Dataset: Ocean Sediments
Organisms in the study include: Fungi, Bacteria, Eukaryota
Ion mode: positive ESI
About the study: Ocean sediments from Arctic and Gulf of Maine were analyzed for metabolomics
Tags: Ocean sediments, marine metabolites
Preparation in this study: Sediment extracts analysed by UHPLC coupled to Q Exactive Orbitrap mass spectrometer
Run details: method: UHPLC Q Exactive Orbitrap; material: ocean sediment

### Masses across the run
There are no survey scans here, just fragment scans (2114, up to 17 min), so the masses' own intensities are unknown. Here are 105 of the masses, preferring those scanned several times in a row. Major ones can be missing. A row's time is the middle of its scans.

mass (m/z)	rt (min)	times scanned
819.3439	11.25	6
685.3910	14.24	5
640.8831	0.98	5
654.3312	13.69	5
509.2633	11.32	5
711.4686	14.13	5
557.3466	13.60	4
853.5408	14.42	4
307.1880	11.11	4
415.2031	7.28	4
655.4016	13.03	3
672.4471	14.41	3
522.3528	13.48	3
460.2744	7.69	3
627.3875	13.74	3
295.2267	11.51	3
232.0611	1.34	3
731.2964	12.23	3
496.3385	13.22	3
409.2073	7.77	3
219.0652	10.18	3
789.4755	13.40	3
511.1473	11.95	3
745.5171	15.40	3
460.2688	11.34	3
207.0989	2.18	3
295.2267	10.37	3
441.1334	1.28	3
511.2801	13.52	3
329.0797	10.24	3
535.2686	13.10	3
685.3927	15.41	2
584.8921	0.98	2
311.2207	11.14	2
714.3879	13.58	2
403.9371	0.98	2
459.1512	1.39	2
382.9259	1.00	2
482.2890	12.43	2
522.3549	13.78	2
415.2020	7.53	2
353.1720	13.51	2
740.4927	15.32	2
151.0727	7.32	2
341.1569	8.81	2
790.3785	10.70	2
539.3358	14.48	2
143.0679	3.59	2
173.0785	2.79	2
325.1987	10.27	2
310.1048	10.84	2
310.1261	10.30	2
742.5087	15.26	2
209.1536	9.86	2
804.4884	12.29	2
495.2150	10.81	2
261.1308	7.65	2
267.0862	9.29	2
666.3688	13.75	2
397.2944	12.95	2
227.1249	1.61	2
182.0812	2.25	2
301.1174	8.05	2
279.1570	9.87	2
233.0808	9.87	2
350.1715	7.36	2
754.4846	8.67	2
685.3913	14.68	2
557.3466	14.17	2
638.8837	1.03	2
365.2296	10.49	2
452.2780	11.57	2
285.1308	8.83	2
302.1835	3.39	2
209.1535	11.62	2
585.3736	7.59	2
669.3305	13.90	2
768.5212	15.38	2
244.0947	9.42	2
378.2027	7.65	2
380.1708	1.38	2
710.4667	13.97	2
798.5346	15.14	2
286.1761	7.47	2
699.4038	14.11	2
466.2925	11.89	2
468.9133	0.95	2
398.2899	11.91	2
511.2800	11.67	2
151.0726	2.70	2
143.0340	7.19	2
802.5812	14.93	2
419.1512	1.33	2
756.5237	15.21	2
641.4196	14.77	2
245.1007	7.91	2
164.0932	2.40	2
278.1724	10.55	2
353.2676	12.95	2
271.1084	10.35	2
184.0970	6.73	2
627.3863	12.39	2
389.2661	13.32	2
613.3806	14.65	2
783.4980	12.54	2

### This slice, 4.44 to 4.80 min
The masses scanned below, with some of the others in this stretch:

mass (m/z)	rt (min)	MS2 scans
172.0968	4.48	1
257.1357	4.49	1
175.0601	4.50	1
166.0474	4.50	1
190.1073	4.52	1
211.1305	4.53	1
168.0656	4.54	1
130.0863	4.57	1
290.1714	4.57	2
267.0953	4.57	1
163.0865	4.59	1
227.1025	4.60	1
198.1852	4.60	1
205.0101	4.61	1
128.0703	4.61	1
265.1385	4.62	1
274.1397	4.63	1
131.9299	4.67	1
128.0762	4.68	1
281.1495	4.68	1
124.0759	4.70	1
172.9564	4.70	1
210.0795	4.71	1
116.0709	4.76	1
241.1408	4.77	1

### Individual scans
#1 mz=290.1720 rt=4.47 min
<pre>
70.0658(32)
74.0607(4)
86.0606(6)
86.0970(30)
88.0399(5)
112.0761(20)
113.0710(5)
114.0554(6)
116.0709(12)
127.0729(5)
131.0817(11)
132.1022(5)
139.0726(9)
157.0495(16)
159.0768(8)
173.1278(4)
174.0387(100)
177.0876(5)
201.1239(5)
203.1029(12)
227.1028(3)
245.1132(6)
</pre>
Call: Low-mass fragments fit 159.0768 C6H11N2O3+, 132.1022 C6H14NO2+, 131.0817 C5H11N2O2+, 116.0709 C5H10NO2+, 114.0554 C5H8NO2+, 112.0761 C6H10NO+, 88.0399 C3H6NO2+, 86.0970 C5H12N+, 86.0606 C4H8NO+, 70.0658 C4H8N+. No formula scored well. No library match.

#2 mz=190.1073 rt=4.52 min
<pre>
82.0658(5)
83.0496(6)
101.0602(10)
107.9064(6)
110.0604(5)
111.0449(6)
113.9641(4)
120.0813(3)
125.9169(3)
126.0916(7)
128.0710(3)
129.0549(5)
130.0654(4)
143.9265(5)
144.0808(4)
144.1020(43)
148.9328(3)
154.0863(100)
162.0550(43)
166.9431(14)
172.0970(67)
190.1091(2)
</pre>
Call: Ion formula C8H16NO4+; adduct and structure open.
Peak formulas, by exact mass: 82.0658 = C5H8N+ (C3H8O4 lost); 83.0496 = C5H7O+ (C3H9NO3 lost); 101.0602 = C5H9O2+ (C3H7NO2 lost); 110.0604 = C6H8NO+; 111.0449 = C6H7O2+; 126.0916 = C7H12NO+ (CH2O2 + H2O lost); 129.0549 = C6H9O3+ (C2H7NO lost); 144.1020 = C7H14NO2+ (CH2O2 lost); 154.0863 = C8H12NO2+ (2 H2O lost); 172.0970 = C8H14NO3+ (H2O lost); 190.1091 = precursor

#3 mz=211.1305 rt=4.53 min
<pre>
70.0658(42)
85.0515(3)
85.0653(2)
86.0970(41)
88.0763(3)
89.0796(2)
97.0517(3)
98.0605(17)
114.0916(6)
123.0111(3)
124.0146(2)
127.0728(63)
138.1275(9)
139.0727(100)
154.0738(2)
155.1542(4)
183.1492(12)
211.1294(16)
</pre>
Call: Low-mass fragments fit 138.1275 C9H16N+, 86.0970 C5H12N+. No formula scored well. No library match.

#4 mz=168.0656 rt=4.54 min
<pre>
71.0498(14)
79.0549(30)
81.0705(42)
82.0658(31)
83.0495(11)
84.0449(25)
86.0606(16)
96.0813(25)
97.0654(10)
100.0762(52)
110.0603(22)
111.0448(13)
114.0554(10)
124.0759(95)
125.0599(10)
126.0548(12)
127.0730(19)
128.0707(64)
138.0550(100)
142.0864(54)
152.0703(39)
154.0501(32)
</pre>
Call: Ion formula C8H10NO3+; adduct and structure open.
Peak formulas, by exact mass: 71.0498 = C4H7O+ (C4H3NO2 lost); 79.0549 = C6H7+ (C2H3NO3 lost); 81.0705 = C6H9+ (C2HNO3 lost); 82.0658 = C5H8N+ (C3H2O3 lost); 83.0495 = C5H7O+ (C3H3NO2 lost); 84.0449 = C4H6NO+ (C4H4O2 lost); 86.0606 = C4H8NO+ (C4H2O2 lost); 96.0813 = C6H10N+ (C2O3 lost); 97.0654 = C6H9O+ (C2HNO2 lost); 110.0603 = C6H8NO+ (C2H2O2 lost); 111.0448 = C6H7O2+ (C2H3NO lost); 114.0554 = C5H8NO2+ (C3H2O lost); 124.0759 = C7H10NO+ (CO2 lost); 125.0599 = C7H9O2+ (HNCO lost); 126.0548 = C6H8NO2+ (C2H2O lost); 138.0550 = C7H8NO2+ (CH2O lost); 154.0501 = C7H8NO3+ (CH2 lost)

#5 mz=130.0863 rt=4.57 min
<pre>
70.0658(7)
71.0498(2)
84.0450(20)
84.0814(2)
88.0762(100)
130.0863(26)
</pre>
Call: Likely formula C6H11NO2 ([M+H]+, ion C6H12NO2+).
Peak formulas, by exact mass: 70.0658 = C4H8N+ (C2H4O2 lost); 84.0450 = C4H6NO+ (C2H6O lost); 88.0762 = C4H10NO+ (C2H2O lost); 130.0863 = precursor

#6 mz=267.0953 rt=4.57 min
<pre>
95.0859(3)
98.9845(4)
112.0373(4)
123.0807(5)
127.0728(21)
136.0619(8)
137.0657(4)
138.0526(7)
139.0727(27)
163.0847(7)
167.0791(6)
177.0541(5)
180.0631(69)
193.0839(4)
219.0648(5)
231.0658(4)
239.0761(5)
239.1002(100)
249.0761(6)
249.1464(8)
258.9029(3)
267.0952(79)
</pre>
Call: Precursor loses CO to 239.1002. Low-mass fragments fit 136.0619 C5H6N5+. No formula scored well. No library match.

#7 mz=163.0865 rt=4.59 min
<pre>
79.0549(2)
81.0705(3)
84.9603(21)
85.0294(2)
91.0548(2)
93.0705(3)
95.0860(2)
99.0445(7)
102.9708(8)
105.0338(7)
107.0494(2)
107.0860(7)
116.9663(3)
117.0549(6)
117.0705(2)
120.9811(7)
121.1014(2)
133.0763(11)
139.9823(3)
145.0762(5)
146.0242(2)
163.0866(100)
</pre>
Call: Best ion formula, uncertain: C9H11N2O+. The call may need more than this one scan.

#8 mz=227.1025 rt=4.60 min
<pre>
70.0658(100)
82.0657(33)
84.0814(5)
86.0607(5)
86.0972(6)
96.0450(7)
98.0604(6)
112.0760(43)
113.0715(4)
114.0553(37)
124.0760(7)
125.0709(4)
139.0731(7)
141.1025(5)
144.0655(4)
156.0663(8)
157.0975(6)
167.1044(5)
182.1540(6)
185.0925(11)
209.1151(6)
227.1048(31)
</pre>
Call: Ion formula C10H15N2O4+; adduct and structure open. Likely class: Carboxylic acids and derivatives.
Peak formulas, by exact mass: 70.0658 = C4H8N+ (C6H7NO4 lost); 82.0657 = C5H8N+ (C5H7NO4 lost); 84.0814 = C5H10N+ (C5H5NO4 lost); 86.0607 = C4H8NO+ (C6H7NO3 lost); 86.0972 = C5H12N+ (C5H3NO4 lost); 96.0450 = C5H6NO+ (C5H9NO3 lost); 98.0604 = C5H8NO+ (C5H7NO3 lost); 112.0760 = C6H10NO+ (C4H5NO3 lost); 113.0715 = C5H9N2O+ (C5H6O3 lost); 114.0553 = C5H8NO2+ (C5H7NO2 lost); 124.0760 = C7H10NO+ (C3H5NO3 lost); 141.1025 = C7H13N2O+ (C3H2O3 lost); 156.0663 = C7H10NO3+ (C3H5NO lost); 157.0975 = C7H13N2O2+ (C3H2O2 lost); 185.0925 = C8H13N2O3+ (C2H2O lost); 227.1048 = precursor

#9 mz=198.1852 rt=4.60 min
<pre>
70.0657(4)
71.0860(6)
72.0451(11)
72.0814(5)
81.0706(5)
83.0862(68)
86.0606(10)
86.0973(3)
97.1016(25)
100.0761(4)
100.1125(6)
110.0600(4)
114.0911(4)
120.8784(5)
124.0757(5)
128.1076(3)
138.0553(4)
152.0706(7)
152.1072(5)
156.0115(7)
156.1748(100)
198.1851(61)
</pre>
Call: Likely formula C12H23NO ([M+H]+, ion C12H24NO+).
Peak formulas, by exact mass: 70.0657 = C4H8N+ (C8H16O lost); 71.0860 = C5H11+ (C7H13NO lost); 72.0451 = C3H6NO+ (C9H18 lost); 72.0814 = C4H10N+ (C8H14O lost); 81.0706 = C6H9+ (C6H15NO lost); 83.0862 = C6H11+ (C6H13NO lost); 86.0606 = C4H8NO+ (C8H16 lost); 97.1016 = C7H13+ (C5H11NO lost); 100.1125 = C6H14N+ (C6H10O lost); 156.1748 = C10H22N+ (C2H2O lost); 198.1851 = precursor

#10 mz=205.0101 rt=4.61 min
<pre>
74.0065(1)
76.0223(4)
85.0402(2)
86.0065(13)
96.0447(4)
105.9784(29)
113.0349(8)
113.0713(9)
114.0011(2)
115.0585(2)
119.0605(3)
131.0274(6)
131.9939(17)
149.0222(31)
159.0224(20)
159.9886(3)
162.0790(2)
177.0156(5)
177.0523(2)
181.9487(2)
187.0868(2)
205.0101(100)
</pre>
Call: Best ion formula, uncertain: C6H9N2O2S2+.
Peak formulas, by exact mass: 74.0065 = C2H4NS+ (C4H5NO2S lost); 76.0223 = C2H6NS+ (C4H3NO2S lost); 85.0402 = C3H5N2O+ (C3H4OS2 lost); 86.0065 = C3H4NS+ (C3H5NO2S lost); 96.0447 = C5H6NO+ (CH3NOS2 lost); 105.9784 = C2H4NS2+ (C4H5NO2 lost); 113.0349 = C4H5N2O2+ (C2H4S2 lost); 113.0713 = C5H9N2O+ (COS2 lost); 114.0011 = C4H4NOS+ (C2H5NOS lost); 131.0274 = C4H7N2OS+ (C2H2OS lost); 131.9939 = C4H6NS2+ (C2H3NO2 lost); 159.0224 = C5H7N2O2S+ (CH2S lost); 159.9886 = C5H6NOS2+ (CH3NO lost); 177.0156 = C5H9N2OS2+ (CO lost); 205.0101 = precursor

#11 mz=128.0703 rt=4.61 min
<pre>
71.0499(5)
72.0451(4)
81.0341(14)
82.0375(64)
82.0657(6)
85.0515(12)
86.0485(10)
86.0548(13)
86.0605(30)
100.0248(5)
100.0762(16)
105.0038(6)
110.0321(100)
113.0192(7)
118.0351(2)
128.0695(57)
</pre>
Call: Precursor loses CO to 100.0762, C2H2O to 86.0605. Low-mass fragments fit 100.0762 C5H10NO+, 86.0605 C4H8NO+, 82.0657 C5H8N+, 81.0341 C5H5O+, 71.0499 C4H7O+. No formula scored well. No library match.

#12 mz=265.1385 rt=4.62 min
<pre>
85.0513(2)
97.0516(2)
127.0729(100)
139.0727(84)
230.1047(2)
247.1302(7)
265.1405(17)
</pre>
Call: Tentatively Nc1nc(N)nc(NCNc2nc(N)nc(N)n2)n1 or a related isomer (C7H12N12, [M+H]+).
Chance of each structure for C7H12N12 [M+H]+: Nc1nc(N)nc(NCNc2nc(N)nc(N)n2)n1 42%; not listed 58%

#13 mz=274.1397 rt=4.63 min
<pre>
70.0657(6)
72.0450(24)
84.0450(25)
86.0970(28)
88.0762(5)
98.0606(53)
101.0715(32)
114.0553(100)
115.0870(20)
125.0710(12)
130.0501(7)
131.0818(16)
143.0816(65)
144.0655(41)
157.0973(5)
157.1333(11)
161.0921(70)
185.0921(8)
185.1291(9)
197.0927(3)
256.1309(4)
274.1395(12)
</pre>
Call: Likely formula C11H19N3O5 ([M+H]+, ion C11H20N3O5+).
Chance of each structure for C11H19N3O5 [M+H]+: CNC(=O)CCC(NC(=O)CCNC(C)=O)C(=O)O (in silico) 13%; CC(=O)NC(C)C(=O)NC(C)C(=O)NC(C)C(=O)O 12%; not listed 75%
Peak formulas, by exact mass: 70.0657 = C4H8N+; 72.0450 = C3H6NO+; 84.0450 = C4H6NO+ (C7H14N2O4 lost); 86.0970 = C5H12N+ (C6H8N2O5 lost); 88.0762 = C4H10NO+ (C7H10N2O4 lost); 98.0606 = C5H8NO+ (C6H12N2O4 lost); 101.0715 = C4H9N2O+ (C7H11NO4 lost); 114.0553 = C5H8NO2+ (C6H12N2O3 lost); 115.0870 = C5H11N2O+ (C6H9NO4 lost); 125.0710 = C6H9N2O+ (C5H11NO4 lost); 130.0501 = C5H8NO3+ (C6H12N2O2 lost); 131.0818 = C5H11N2O2+ (C6H9NO3 lost); 143.0816 = C6H11N2O2+ (C5H9NO3 lost); 144.0655 = C6H10NO3+ (C5H10N2O2 lost); 157.0973 = C7H13N2O2+ (C4H7NO3 lost); 157.1333 = C8H17N2O+ (C3H3NO4 lost); 161.0921 = C6H13N2O3+ (C5H7NO2 lost); 185.0921 = C8H13N2O3+ (C3H7NO2 lost); 185.1291 = C9H17N2O2+ (C2H3NO3 lost); 274.1395 = precursor

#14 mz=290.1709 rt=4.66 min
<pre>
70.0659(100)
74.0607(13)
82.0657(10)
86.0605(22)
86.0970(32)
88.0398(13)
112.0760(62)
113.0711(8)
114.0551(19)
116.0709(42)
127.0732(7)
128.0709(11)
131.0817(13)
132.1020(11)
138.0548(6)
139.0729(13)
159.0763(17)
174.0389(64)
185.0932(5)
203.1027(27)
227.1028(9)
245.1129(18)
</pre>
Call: Best ion formula, uncertain: C12H24N3O5+. The call may need more than this one scan.
Peak formulas, by exact mass: 70.0659 = C4H8N+; 74.0607 = C3H8NO+; 82.0657 = C5H8N+; 86.0605 = C4H8NO+; 86.0970 = C5H12N+; 88.0398 = C3H6NO2+; 112.0760 = C6H10NO+ (C6H14N2O4 lost); 113.0711 = C5H9N2O+ (C7H15NO4 lost); 114.0551 = C5H8NO2+ (C7H16N2O3 lost); 116.0709 = C5H10NO2+ (C7H14N2O3 lost); 128.0709 = C6H10NO2+ (C6H14N2O3 lost); 131.0817 = C5H11N2O2+ (C7H13NO3 lost); 132.1020 = C6H14NO2+ (C6H10N2O3 lost); 138.0548 = C7H8NO2+; 159.0763 = C6H11N2O3+ (C6H13NO2 lost); 185.0932 = C8H13N2O3+ (C4H11NO2 lost); 203.1027 = C8H15N2O4+ (C4H9NO lost); 227.1028 = C10H15N2O4+; 245.1129 = C10H17N2O5+ (C2H7N lost)

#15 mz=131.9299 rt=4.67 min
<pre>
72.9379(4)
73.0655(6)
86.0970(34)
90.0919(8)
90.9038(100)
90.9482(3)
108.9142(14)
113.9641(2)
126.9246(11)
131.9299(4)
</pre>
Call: Reads as inorganic or metal-containing ion.

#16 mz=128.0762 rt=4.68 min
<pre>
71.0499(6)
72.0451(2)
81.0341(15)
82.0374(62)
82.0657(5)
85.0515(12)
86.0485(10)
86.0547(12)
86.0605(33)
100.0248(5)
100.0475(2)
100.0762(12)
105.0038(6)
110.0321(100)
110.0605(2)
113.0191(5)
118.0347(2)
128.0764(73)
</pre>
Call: No formula scored well. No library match.

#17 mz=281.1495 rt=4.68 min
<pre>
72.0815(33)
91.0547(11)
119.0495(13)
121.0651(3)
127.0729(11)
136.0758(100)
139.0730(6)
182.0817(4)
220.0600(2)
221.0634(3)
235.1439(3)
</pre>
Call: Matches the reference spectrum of Tyrosyl-Valine. Formula C14H20N2O4, ion [M+H]+, structure CC(C)C(NC(=O)C(N)Cc1ccc(O)cc1)C(=O)O.
Peak formulas, by exact mass: 72.0815 = C4H10N+ valine immonium; 91.0547 = C7H7+ benzyl/tropylium; 119.0495 = C8H7O+ (C6H14N2O3 lost); 121.0651 = C8H9O+ (C6H12N2O3 lost); 136.0758 = C8H10NO+ tyrosine immonium; 182.0817 = C9H12NO3+ (C5H9NO lost); 235.1439 = C13H19N2O2+ (CH2O2 lost)

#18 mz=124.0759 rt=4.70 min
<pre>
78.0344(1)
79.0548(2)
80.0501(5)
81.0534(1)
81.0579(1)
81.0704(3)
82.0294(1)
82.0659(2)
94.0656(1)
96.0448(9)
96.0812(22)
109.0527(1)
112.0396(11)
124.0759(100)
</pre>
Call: Ion formula C7H10NO+; adduct and structure open.
Peak formulas, by exact mass: 79.0548 = C6H7+ (CH3NO lost); 80.0501 = C5H6N+ (C2H4O lost); 81.0704 = C6H9+ (HNCO lost); 82.0659 = C5H8N+ (C2H2O lost); 94.0656 = C6H8N+ (CH2O lost); 96.0448 = C5H6NO+ (C2H4 lost); 96.0812 = C6H10N+ (CO lost); 124.0759 = precursor

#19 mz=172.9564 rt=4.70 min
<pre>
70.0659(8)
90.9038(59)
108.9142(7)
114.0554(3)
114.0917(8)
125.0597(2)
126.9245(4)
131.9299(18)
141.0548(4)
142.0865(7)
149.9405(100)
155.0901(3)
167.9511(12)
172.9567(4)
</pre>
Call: Reads as inorganic or metal-containing ion.

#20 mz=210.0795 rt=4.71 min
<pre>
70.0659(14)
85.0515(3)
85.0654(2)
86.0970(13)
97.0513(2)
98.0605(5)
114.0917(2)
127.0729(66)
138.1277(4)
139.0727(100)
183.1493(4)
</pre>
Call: Best ion formula, uncertain: C7H16NO4S+. This ion alone may not settle the call. Much of the strong signal is not assigned to this ion.

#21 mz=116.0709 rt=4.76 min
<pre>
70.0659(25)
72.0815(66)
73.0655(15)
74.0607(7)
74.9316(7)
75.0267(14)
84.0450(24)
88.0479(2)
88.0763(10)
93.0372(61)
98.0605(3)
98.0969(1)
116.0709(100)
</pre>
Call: Likely formula C5H9NO2 ([M+H]+, ion C5H10NO2+).
Peak formulas, by exact mass: 70.0659 = C4H8N+ (CH2O2 lost); 72.0815 = C4H10N+ (CO2 lost); 73.0655 = C4H9O+ (HNCO lost); 74.0607 = C3H8NO+ (C2H2O lost); 84.0450 = C4H6NO+ (CH4O lost); 88.0763 = C4H10NO+ (CO lost); 98.0605 = C5H8NO+ (H2O lost); 116.0709 = precursor

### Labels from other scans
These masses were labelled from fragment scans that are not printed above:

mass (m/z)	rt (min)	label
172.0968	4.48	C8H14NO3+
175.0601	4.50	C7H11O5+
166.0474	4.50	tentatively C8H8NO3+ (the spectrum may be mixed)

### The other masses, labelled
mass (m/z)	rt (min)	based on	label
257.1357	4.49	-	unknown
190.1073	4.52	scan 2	C8H16NO4+
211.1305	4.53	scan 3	unknown
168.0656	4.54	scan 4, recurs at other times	C8H10NO3+ (perhaps background, or a peak's tail)
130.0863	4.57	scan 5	probably C6H11NO2 [M+H]+
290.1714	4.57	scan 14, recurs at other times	tentatively C12H24N3O5+ (perhaps background, or a peak's tail)
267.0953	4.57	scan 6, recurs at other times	unknown (perhaps background, or a peak's tail)
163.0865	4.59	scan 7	tentatively C9H11N2O+
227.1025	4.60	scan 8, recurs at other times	C10H15N2O4+ (perhaps background, or a peak's tail)
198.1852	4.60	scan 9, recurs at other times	probably C12H23NO [M+H]+ (perhaps background, or a peak's tail)
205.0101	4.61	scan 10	tentatively C6H9N2O2S2+
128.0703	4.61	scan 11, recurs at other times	unknown (perhaps background, or a peak's tail)
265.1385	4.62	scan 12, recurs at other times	tentatively Nc1nc(N)nc(NCNc2nc(N)nc(N)n2)n1 or an isomer, C7H12N12 [M+H]+, usually a lab contaminant (perhaps background, or a peak's tail)
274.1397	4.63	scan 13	probably C11H19N3O5 [M+H]+
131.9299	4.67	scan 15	probably an inorganic or metal-containing ion
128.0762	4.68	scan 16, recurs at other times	unknown (perhaps background, or a peak's tail)
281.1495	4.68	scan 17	putatively Tyrosyl-Valine, C14H20N2O4 [M+H]+
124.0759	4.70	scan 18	C7H10NO+
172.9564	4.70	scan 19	probably an inorganic or metal-containing ion
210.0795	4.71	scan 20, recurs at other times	tentatively C7H16NO4S+ (the spectrum may be mixed) (perhaps background, or a peak's tail)
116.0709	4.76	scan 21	probably C5H9NO2 [M+H]+
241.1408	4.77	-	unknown